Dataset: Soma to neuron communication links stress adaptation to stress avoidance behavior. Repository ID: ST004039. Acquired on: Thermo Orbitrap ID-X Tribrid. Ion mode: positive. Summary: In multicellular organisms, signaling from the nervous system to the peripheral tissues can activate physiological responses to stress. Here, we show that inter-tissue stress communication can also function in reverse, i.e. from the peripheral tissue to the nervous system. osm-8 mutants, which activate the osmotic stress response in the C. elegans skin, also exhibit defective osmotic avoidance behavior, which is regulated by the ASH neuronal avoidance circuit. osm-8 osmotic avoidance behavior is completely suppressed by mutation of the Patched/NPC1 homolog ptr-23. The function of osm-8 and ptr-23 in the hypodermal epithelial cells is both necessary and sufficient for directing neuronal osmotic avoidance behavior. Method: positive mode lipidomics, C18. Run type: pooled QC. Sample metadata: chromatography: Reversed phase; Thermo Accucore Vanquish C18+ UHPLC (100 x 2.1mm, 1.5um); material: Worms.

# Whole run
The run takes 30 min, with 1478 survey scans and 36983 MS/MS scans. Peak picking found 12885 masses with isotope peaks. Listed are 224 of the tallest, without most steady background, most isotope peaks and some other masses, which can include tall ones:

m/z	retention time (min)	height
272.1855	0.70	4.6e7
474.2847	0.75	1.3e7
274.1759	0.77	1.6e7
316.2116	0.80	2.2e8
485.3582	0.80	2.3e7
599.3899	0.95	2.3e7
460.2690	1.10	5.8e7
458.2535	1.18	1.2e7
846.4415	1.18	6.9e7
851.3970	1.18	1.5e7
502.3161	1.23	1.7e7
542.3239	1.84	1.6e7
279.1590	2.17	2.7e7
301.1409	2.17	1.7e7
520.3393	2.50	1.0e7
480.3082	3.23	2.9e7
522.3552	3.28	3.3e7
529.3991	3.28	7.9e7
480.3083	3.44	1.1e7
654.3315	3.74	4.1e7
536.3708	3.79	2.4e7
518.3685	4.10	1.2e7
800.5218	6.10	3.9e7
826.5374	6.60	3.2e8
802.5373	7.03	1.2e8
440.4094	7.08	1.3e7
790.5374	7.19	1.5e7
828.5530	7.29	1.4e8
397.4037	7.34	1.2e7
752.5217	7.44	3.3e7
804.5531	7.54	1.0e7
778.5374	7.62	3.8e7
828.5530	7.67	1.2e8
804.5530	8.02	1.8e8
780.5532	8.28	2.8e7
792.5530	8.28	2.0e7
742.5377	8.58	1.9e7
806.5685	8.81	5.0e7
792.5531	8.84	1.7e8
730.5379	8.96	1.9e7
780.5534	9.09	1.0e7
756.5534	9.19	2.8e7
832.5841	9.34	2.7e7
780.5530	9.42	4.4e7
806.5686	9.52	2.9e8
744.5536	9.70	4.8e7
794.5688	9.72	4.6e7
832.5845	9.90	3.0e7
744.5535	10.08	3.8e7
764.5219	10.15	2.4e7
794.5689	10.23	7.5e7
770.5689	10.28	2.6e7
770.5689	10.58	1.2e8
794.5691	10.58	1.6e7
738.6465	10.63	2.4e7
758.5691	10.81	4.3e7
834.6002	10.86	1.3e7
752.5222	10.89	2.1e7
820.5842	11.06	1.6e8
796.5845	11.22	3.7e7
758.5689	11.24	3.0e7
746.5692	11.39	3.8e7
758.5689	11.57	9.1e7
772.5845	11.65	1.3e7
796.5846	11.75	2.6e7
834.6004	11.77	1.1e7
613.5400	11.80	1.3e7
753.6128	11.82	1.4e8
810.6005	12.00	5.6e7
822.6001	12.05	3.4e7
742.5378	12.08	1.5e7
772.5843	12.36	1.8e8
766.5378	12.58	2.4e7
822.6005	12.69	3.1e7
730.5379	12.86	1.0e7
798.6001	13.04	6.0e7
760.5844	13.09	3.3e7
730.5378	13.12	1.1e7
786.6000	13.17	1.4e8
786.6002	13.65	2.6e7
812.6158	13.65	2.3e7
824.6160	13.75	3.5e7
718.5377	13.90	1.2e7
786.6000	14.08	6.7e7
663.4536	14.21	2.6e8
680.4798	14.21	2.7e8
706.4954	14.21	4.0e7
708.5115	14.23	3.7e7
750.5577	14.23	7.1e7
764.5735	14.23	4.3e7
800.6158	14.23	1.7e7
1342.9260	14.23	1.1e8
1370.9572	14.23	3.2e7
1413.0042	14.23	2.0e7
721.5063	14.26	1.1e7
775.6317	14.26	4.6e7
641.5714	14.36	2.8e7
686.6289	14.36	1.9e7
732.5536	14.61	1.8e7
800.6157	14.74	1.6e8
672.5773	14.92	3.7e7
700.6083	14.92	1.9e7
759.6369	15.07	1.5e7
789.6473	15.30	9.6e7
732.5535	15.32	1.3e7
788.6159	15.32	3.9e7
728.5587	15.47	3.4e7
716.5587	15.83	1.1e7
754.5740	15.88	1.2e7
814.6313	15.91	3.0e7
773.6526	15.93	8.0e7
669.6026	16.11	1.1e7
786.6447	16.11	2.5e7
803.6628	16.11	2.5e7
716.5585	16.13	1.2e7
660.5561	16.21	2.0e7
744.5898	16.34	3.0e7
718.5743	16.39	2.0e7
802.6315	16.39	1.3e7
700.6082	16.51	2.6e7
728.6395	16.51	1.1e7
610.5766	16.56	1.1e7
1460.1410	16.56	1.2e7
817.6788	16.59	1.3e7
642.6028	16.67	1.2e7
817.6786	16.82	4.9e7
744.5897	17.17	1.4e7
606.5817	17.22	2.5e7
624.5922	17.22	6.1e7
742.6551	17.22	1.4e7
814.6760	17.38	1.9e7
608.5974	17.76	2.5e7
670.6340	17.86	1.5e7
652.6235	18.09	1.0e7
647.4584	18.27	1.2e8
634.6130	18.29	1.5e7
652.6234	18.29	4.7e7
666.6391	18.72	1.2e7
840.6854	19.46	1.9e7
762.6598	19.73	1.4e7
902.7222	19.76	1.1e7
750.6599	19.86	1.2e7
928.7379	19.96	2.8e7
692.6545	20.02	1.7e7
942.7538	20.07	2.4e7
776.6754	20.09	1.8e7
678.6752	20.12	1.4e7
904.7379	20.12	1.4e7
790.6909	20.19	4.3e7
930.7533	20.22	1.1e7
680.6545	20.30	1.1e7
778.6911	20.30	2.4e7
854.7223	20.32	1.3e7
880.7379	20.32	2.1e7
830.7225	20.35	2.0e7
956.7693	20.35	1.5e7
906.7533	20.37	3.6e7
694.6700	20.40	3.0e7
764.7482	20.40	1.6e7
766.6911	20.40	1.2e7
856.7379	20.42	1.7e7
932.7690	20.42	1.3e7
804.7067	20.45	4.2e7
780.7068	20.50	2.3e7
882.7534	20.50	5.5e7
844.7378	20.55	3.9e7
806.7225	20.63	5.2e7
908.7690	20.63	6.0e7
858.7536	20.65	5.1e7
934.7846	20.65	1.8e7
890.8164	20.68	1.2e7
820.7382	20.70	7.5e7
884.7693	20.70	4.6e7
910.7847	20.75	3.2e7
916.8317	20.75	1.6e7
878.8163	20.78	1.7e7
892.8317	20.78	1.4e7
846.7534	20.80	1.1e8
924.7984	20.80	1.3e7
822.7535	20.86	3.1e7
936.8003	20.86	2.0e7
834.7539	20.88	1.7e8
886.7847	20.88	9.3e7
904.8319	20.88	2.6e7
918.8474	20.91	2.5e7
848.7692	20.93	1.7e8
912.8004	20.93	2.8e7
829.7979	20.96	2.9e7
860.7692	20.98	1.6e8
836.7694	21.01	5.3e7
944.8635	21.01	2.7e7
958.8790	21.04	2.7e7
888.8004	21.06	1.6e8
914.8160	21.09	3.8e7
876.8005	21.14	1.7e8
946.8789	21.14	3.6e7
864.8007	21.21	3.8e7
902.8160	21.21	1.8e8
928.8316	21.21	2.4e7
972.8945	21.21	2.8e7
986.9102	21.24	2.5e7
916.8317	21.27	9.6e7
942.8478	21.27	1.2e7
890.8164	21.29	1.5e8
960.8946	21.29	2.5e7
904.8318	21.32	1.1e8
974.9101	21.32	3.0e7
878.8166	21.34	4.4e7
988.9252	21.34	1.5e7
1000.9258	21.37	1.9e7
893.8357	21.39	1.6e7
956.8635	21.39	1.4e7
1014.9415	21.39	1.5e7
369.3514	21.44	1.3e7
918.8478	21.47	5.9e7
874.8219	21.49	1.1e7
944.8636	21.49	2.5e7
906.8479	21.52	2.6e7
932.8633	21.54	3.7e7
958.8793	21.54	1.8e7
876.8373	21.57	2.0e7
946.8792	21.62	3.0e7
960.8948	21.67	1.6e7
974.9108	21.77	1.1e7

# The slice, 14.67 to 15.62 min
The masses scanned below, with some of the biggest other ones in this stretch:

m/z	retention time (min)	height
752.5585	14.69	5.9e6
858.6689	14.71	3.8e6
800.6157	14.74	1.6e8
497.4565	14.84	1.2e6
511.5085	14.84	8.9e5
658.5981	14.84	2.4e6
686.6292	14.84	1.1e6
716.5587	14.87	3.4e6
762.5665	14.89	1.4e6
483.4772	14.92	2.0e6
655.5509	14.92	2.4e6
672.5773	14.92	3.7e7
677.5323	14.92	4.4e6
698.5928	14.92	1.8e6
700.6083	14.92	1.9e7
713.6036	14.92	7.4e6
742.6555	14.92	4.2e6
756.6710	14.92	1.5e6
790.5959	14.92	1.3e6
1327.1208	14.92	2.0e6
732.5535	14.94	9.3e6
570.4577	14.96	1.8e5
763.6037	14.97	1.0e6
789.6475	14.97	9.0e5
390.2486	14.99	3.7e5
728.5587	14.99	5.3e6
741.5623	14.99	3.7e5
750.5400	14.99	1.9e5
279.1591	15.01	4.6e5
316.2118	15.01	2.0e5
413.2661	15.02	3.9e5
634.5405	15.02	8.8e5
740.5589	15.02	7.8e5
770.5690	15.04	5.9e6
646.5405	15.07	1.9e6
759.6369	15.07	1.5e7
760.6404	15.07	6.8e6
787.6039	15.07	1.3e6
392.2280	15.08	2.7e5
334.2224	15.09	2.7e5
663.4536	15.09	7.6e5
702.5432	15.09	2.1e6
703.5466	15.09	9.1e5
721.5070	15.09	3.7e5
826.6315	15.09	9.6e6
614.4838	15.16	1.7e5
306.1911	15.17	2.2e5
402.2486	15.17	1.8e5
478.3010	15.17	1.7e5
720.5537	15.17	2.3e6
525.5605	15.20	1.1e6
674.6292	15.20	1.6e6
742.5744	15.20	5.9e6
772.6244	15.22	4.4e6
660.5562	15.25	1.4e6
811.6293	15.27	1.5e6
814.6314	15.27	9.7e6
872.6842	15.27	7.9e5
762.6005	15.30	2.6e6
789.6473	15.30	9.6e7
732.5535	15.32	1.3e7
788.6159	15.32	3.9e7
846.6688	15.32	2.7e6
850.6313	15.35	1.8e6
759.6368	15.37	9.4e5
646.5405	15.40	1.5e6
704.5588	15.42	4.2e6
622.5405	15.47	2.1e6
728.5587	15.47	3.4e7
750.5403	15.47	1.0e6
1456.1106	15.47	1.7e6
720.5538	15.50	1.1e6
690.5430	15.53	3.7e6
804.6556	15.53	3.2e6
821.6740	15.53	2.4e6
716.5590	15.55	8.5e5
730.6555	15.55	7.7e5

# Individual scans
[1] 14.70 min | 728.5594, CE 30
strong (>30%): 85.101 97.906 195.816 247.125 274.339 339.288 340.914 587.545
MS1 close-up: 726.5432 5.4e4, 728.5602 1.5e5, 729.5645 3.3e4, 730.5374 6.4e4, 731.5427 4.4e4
Ion formula probably C41H79NO7P+.

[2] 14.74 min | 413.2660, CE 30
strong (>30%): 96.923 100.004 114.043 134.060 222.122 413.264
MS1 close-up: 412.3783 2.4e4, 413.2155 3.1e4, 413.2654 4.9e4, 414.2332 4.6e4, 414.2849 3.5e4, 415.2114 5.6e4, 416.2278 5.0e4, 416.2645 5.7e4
Ion formula probably C24H38NaO4+. This scan alone may not settle the call. Some main peaks are unassigned, so the spectrum may be mixed.

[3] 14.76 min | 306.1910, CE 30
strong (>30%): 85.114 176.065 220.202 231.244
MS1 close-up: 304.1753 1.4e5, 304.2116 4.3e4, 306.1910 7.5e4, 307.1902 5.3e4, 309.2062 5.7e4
Ion formula probably C14H28NO6+. This ion alone may not settle the call. Some main peaks are unassigned, so the spectrum may be mixed.

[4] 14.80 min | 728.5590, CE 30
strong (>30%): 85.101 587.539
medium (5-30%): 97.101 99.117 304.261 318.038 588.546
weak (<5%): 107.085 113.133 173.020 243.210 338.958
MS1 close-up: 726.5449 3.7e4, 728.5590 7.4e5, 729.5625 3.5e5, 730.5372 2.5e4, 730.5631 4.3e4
C41H79NO7P+; most likely C41H78NO7P as [M+H]+. No structure assigned.
Peaks:
- 588.546: C35H75NO3P+
- 587.539: C39H71O3+
- 243.210: C18H27+
- 173.020: C3H10O6P+
- 113.133: C8H17+
- 107.085: C8H11+
- 99.117: C7H15+
- 97.101: C7H13+
- 85.101: C6H13+

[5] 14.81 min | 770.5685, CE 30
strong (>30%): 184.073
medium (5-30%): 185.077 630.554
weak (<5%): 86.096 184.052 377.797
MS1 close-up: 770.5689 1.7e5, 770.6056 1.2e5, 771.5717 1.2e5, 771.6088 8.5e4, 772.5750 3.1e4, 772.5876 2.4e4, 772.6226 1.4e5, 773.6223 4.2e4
Composition C43H81NO8P+; not identified further. Likely class: Glycerophospholipids.
Peaks:
- 184.073: C5H15NO4P+

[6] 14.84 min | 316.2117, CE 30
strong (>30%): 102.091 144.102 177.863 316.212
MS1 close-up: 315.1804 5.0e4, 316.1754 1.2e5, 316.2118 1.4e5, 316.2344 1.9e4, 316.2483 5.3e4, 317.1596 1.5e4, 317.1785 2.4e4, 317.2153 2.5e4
Composition C16H30NO5+; not identified further.
Peaks:
- 316.212: precursor
- 144.102: C7H14NO2+
- 102.091: C5H12NO+

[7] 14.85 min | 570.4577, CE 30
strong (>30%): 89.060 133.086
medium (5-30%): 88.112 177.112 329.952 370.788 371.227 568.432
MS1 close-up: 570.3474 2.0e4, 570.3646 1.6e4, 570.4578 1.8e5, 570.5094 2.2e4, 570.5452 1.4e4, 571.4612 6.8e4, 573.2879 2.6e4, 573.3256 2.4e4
C29H64NO9+; most likely C29H60O9 as [M+NH4]+. No structure assigned.
Peaks:
- 371.227: C16H35O9+
- 177.112: C8H17O4+
- 133.086: C6H13O3+
- 89.060: C4H9O2+
Possible structures for C29H60O9 [M+NH4]+ (probability):
- CCCCCCCCCCCC(C)OCCOCCOCCOCCOCCOCCOCCOCCO, p=0.26
- CCCCCCCCCCCCCOCCOCCOCCOCCOCCOCCOCCOCCO, p=0.14
- CCCCCCCCCCC(CC)OCCOCCOCCOCCOCCOCCOCCOCCO (in silico), p=0.04
- CCCCCCC(CCCCCC)OCCOCCOCCOCCOCCOCCOCCOCCO (in silico), p=0.03
- not listed, p=0.53

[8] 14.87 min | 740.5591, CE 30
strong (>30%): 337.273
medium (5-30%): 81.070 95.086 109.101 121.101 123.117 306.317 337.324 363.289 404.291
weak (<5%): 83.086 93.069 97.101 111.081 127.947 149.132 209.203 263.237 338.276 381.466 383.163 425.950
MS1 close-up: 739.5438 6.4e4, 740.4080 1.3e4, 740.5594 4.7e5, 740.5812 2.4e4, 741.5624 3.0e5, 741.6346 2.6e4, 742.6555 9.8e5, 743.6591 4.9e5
Composition C42H79NO7P+; not identified further. Likely class: Glycerophospholipids.
Peaks:
- 404.291: C21H43NO4P+
- 363.289: C23H39O3+
- 337.273: C21H37O3+
- 263.237: C18H31O+
- 123.117: C9H15+
- 121.101: C9H13+
- 109.101: C8H13+
- 97.101: C7H13+
- 95.086: C7H11+
- 83.086: C6H11+
- 81.070: C6H9+

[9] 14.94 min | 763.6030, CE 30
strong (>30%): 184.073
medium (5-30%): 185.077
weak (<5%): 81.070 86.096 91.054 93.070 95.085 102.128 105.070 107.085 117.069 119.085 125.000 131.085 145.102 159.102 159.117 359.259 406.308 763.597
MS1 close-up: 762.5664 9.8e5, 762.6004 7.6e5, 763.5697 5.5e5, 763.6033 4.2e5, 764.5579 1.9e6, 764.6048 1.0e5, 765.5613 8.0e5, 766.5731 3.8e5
Likely the lipid PC 34:0 (C42H84NO8P, [M+H]+). What was isolated is the M+1 isotope of that ion. The spectrum may be mixed.

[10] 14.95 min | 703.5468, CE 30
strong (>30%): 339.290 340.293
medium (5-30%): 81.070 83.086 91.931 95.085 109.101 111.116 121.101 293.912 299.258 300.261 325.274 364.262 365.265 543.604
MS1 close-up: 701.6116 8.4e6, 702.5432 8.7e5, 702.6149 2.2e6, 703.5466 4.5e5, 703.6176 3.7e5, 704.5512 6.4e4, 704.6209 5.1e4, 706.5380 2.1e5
Composition C39H77NO7P+; not identified further. What was isolated is the M+1 isotope of that ion.

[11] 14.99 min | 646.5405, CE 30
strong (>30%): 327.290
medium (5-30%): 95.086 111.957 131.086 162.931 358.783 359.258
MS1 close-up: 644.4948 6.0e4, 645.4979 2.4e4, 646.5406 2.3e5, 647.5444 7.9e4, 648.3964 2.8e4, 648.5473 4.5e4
Ion formula probably C40H72NO5+.

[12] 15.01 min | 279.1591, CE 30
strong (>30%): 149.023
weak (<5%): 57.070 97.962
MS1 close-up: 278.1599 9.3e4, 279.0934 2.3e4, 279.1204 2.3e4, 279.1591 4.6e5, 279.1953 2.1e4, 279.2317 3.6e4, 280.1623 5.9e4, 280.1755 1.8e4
Tentatively Dibutyl phthalate, CCCCOC(=O)c1ccccc1C(=O)OCCCC or a related isomer (C16H22O4, [M+H]+).
Peaks:
- 149.023: C8H5O3+
- 57.070: C4H9+
Possible structures for C16H22O4 [M+H]+ (probability):
- Dibutyl phthalate, CCCCOC(=O)c1ccccc1C(=O)OCCCC, p=0.32
- Diisobutyl phthalate, CC(C)COC(=O)c1ccccc1C(=O)OCC(C)C, p=0.09
- Octyl hydrogen phthalate, CCCCCCCCOC(=O)c1ccccc1C(=O)O, p=0.06
- 2-(2-methylheptoxycarbonyl)benzoic acid, CCCCCC(C)COC(=O)c1ccccc1C(=O)O, p=0.03
- not listed, p=0.50

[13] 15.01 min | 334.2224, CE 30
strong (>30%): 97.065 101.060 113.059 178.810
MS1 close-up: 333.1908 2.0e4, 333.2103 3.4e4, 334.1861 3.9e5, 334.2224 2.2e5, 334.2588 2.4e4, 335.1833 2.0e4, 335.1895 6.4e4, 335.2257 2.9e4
Ion formula probably C16H32NO6+. The spectrum may be mixed.
Peaks:
- 113.059: C6H9O2+
- 101.060: C5H9O2+
- 97.065: C6H9O+

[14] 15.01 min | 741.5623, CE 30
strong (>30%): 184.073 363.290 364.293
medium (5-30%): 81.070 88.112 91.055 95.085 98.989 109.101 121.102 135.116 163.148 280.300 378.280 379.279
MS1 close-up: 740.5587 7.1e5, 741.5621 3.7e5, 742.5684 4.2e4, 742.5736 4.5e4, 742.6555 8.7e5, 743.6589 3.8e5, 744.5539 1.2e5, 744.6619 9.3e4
Ion formula probably C42H79NO7P+.

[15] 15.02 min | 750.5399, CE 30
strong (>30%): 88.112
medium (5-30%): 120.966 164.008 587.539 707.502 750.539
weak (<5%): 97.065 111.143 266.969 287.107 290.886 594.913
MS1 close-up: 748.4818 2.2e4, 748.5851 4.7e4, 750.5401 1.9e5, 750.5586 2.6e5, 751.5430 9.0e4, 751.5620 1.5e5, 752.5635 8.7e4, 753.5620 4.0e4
This mass peaks at the same time as that of scan 4, and the two masses fit one molecule, C41H78NO7P, as [M+H]+ there and [M+Na]+ here. Likely the lipid PE O-36:3 (C41H78NO7P, [M+Na]+). The spectrum may be mixed.
Peaks:
- 750.539: precursor
- 587.539: C39H71O3+
- 164.008: C2H8NNaO4P+
- 97.065: C6H9O+
- 88.112: C5H14N+

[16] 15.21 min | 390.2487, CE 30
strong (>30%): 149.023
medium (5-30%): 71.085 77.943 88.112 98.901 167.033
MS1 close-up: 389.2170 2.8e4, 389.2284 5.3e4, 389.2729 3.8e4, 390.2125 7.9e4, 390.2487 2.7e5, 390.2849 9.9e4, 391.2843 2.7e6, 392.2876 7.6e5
Small ions: 88.112 C5H14N+, 71.085 C5H11+.

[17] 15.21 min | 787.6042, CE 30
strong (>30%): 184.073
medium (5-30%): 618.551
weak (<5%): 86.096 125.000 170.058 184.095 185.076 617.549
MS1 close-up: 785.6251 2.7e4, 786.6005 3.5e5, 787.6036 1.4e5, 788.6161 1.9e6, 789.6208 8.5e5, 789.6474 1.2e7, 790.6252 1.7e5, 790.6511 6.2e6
Composition C44H85NO8P+; not identified further. What was isolated is the M+1 isotope of that ion.

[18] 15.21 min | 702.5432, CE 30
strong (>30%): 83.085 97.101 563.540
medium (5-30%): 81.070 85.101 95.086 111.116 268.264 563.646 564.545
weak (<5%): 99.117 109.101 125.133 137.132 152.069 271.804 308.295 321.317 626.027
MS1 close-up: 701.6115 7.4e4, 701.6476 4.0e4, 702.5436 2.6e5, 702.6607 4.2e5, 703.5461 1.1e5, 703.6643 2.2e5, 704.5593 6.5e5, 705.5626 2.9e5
Ion formula probably C39H77NO7P+. The spectrum may be mixed.
Peaks:
- 563.540: C37H71O3+
- 125.133: C9H17+
- 111.116: C8H15+
- 109.101: C8H13+
- 97.101: C7H13+
- 95.086: C7H11+
- 85.101: C6H13+
- 83.085: C6H11+
- 81.070: C6H9+

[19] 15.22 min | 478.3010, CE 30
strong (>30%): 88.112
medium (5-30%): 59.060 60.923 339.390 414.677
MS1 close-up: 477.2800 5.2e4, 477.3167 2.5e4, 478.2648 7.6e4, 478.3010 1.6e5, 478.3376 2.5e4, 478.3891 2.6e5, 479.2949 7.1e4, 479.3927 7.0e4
Small ions: 88.112 C5H14N+, 59.060 C2H7N2+. The spectrum may be mixed.

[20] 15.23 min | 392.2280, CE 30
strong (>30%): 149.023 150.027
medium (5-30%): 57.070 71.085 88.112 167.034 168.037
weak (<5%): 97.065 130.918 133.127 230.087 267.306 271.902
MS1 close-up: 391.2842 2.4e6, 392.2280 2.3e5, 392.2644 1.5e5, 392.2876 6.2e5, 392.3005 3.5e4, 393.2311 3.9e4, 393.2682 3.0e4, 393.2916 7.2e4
Ion formula probably C18H34NO8+. This spectrum alone may not be enough to confirm it. The spectrum may be mixed.
Peaks:
- 230.087: C6H16NO8+
- 167.034: C8H7O4+
- 149.023: C8H5O3+
- 97.065: C6H9O+
- 71.085: C5H11+
- 57.070: C4H9+

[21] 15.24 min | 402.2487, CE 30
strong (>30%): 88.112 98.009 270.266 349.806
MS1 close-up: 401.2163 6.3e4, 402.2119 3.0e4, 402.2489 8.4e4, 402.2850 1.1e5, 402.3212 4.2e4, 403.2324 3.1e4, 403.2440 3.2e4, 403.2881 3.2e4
Ion formula probably C20H36NO7+. This ion alone may not settle the call. Some main peaks are unassigned, so the spectrum may be mixed. The spectrum may be mixed.

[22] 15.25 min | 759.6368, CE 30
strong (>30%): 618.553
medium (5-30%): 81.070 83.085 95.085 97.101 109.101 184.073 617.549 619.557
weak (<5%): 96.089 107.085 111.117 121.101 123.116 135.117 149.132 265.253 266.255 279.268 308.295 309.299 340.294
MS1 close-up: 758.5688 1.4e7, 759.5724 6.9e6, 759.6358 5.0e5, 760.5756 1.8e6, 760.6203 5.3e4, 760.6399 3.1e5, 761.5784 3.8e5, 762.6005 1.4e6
Ion formula probably C43H88N2O6P+. The spectrum may be mixed.

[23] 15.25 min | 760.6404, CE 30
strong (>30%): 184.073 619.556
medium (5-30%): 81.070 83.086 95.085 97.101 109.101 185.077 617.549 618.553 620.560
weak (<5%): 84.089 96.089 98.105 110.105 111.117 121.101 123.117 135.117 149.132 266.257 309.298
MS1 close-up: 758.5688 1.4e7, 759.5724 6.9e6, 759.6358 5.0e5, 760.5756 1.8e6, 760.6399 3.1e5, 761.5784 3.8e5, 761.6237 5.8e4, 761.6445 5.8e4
Lipid SM 38:1;O2 (C43H87N2O6P, [M+H]+); chains and positions are not fixed. What was isolated is the M+1 isotope of that ion. The spectrum may be mixed.

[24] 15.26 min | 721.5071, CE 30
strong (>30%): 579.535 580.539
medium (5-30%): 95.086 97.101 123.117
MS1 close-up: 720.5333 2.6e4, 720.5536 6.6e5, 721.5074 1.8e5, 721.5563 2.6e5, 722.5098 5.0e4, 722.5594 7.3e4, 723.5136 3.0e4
Ion formula probably C44H70N2O4P+. This ion alone may not settle the call. Some main peaks are unassigned, so the spectrum may be mixed. The spectrum may be mixed.

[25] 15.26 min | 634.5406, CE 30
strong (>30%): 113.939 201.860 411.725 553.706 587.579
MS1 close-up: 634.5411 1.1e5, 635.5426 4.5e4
Reads as inorganic or metal-containing ion.

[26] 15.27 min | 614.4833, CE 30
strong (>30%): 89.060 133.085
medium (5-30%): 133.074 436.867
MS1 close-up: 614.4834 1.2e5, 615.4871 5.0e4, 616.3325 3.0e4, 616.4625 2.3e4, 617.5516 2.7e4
C31H68NO10+; most likely C31H64O10 as [M+NH4]+. No structure assigned.
Peaks:
- 133.085: C6H13O3+
- 89.060: C4H9O2+
Possible structures for C31H64O10 [M+NH4]+ (probability):
- CCCCCCCCCCCCCOCCOCCOCCOCCOCCOCCOCCOCCOCCO, p=0.21
- not listed, p=0.79

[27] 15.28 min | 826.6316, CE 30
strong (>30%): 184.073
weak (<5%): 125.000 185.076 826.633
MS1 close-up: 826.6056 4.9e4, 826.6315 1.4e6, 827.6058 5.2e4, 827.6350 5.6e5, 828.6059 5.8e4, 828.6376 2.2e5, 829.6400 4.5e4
Ion formula probably C45H90NNaO8P+. This ion alone may not settle the call.

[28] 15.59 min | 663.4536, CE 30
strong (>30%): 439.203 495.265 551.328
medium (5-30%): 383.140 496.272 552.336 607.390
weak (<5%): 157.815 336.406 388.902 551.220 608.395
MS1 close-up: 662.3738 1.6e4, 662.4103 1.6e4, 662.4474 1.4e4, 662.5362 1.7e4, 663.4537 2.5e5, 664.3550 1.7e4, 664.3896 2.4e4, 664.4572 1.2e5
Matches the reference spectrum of Tris(2,4-di-tert-butylphenyl)phosphate. Formula C42H63O4P, ion [M+H]+, structure CC(C)(C)c1ccc(OP(=O)(Oc2ccc(C(C)(C)C)cc2C(C)(C)C)Oc2ccc(C(C)(C)C)cc2C(C)(C)C)c(C(C)(C)C)c1.
Peaks:
- 607.390: C38H56O4P+ (loss of C4H8)
- 551.328: C34H48O4P+
- 495.265: C30H40O4P+
- 439.203: C26H32O4P+
- 383.140: C22H24O4P+

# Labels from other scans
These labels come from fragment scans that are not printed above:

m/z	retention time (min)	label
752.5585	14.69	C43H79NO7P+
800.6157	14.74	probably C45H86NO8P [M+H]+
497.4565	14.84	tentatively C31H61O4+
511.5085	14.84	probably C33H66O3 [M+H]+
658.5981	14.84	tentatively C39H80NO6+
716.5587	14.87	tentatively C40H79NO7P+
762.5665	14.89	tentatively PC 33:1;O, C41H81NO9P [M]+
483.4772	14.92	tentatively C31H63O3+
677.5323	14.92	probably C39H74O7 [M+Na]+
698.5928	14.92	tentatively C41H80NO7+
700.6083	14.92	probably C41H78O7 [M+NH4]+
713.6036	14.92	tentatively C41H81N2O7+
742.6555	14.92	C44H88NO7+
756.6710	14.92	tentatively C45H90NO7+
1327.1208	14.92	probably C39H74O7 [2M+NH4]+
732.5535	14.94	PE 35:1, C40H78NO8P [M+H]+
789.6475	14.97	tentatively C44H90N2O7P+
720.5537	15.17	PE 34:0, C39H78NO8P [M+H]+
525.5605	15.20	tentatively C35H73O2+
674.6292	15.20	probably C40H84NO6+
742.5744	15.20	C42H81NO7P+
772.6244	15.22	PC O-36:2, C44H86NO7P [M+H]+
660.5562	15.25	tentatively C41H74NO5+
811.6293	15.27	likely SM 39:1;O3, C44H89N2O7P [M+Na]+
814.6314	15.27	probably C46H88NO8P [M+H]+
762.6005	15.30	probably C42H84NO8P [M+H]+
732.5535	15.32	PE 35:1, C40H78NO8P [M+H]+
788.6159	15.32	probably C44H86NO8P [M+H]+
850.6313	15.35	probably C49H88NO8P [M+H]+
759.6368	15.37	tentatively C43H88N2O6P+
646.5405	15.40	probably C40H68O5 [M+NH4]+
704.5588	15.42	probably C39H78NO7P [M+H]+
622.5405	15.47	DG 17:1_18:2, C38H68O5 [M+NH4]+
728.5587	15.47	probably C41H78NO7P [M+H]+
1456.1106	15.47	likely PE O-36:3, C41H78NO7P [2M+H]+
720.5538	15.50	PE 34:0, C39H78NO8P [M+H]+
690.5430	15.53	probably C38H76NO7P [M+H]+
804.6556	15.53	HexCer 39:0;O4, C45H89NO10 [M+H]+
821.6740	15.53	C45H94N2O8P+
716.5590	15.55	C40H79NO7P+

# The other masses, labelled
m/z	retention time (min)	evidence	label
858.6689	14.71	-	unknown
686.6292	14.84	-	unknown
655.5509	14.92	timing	probably [M+H]+ of the molecule that gives 677.5323 (C39H74O7)
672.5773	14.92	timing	probably [M+NH4]+ of the molecule that gives 677.5323 (C39H74O7)
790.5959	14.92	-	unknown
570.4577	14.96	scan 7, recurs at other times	probably C29H60O9 [M+NH4]+ (perhaps background, or a peak's tail)
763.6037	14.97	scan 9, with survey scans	probably an isotope peak of 762.6004
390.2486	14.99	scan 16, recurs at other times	unknown (perhaps background, or a peak's tail)
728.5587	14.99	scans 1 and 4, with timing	probably [M+H]+ of the molecule that gives 750.5400 (likely PE O-36:3)
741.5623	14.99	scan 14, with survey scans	probably an isotope peak of 740.5589
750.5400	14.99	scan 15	likely PE O-36:3, C41H78NO7P [M+Na]+ (the spectrum may be mixed)
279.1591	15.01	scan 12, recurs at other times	tentatively Dibutyl phthalate or an isomer, C16H22O4 [M+H]+, usually a lab contaminant (perhaps background, or a peak's tail)
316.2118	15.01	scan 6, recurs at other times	C16H30NO5+ (perhaps background, or a peak's tail)
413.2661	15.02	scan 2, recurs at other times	tentatively C24H38NaO4+ (the spectrum may be mixed) (perhaps background, or a peak's tail)
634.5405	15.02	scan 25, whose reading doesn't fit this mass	unknown
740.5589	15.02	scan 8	C42H79NO7P+
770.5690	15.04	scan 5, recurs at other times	C43H81NO8P+ (perhaps background, or a peak's tail)
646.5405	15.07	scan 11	tentatively C40H72NO5+
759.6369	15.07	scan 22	tentatively C43H88N2O6P+ (the spectrum may be mixed)
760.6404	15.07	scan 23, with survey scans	probably an isotope peak of 759.6369
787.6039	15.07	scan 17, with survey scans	probably an isotope peak of 786.6004
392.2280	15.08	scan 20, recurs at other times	tentatively C18H34NO8+ (the spectrum may be mixed) (perhaps background, or a peak's tail)
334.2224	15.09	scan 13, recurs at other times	tentatively C16H32NO6+ (the spectrum may be mixed) (perhaps background, or a peak's tail)
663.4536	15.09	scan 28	putatively Tris(2,4-di-tert-butylphenyl)phosphate, C42H63O4P [M+H]+, usually a lab contaminant
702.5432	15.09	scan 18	tentatively C39H77NO7P+ (the spectrum may be mixed)
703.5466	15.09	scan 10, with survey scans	probably an isotope peak of 702.5432
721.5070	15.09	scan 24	tentatively C44H70N2O4P+ (the spectrum may be mixed)
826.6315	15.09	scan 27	tentatively C45H90NNaO8P+
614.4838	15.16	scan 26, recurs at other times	probably C31H64O10 [M+NH4]+ (perhaps background, or a peak's tail)
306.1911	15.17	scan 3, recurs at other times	tentatively C14H28NO6+ (the spectrum may be mixed) (perhaps background, or a peak's tail)
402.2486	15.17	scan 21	tentatively C20H36NO7+ (the spectrum may be mixed)
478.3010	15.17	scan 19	unknown
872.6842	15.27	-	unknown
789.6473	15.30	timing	probably [M+H]+ of the molecule that gives 811.6293 (likely SM 39:1;O3)
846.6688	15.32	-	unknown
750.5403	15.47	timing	probably [M+Na]+ of the molecule that gives 728.5587 (C41H78NO7P)
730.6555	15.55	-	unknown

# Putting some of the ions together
- At 14.92 min, 3 masses probably come from one molecule, C39H74O7: 677.5323 [M+Na]+, 655.5509 [M+H]+ and 672.5773 [M+NH4]+.
- At 14.99 min, 2 masses probably come from one molecule, likely PE O-36:3 (C41H78NO7P): 750.5400 [M+Na]+ and 728.5587 [M+H]+.
- At 15.27 min, 2 masses probably come from one molecule, likely SM 39:1;O3 (C44H89N2O7P): 811.6293 [M+Na]+ and 789.6473 [M+H]+.
- At 15.47 min, 2 masses probably come from one molecule, C41H78NO7P: 728.5587 [M+H]+ and 750.5403 [M+Na]+.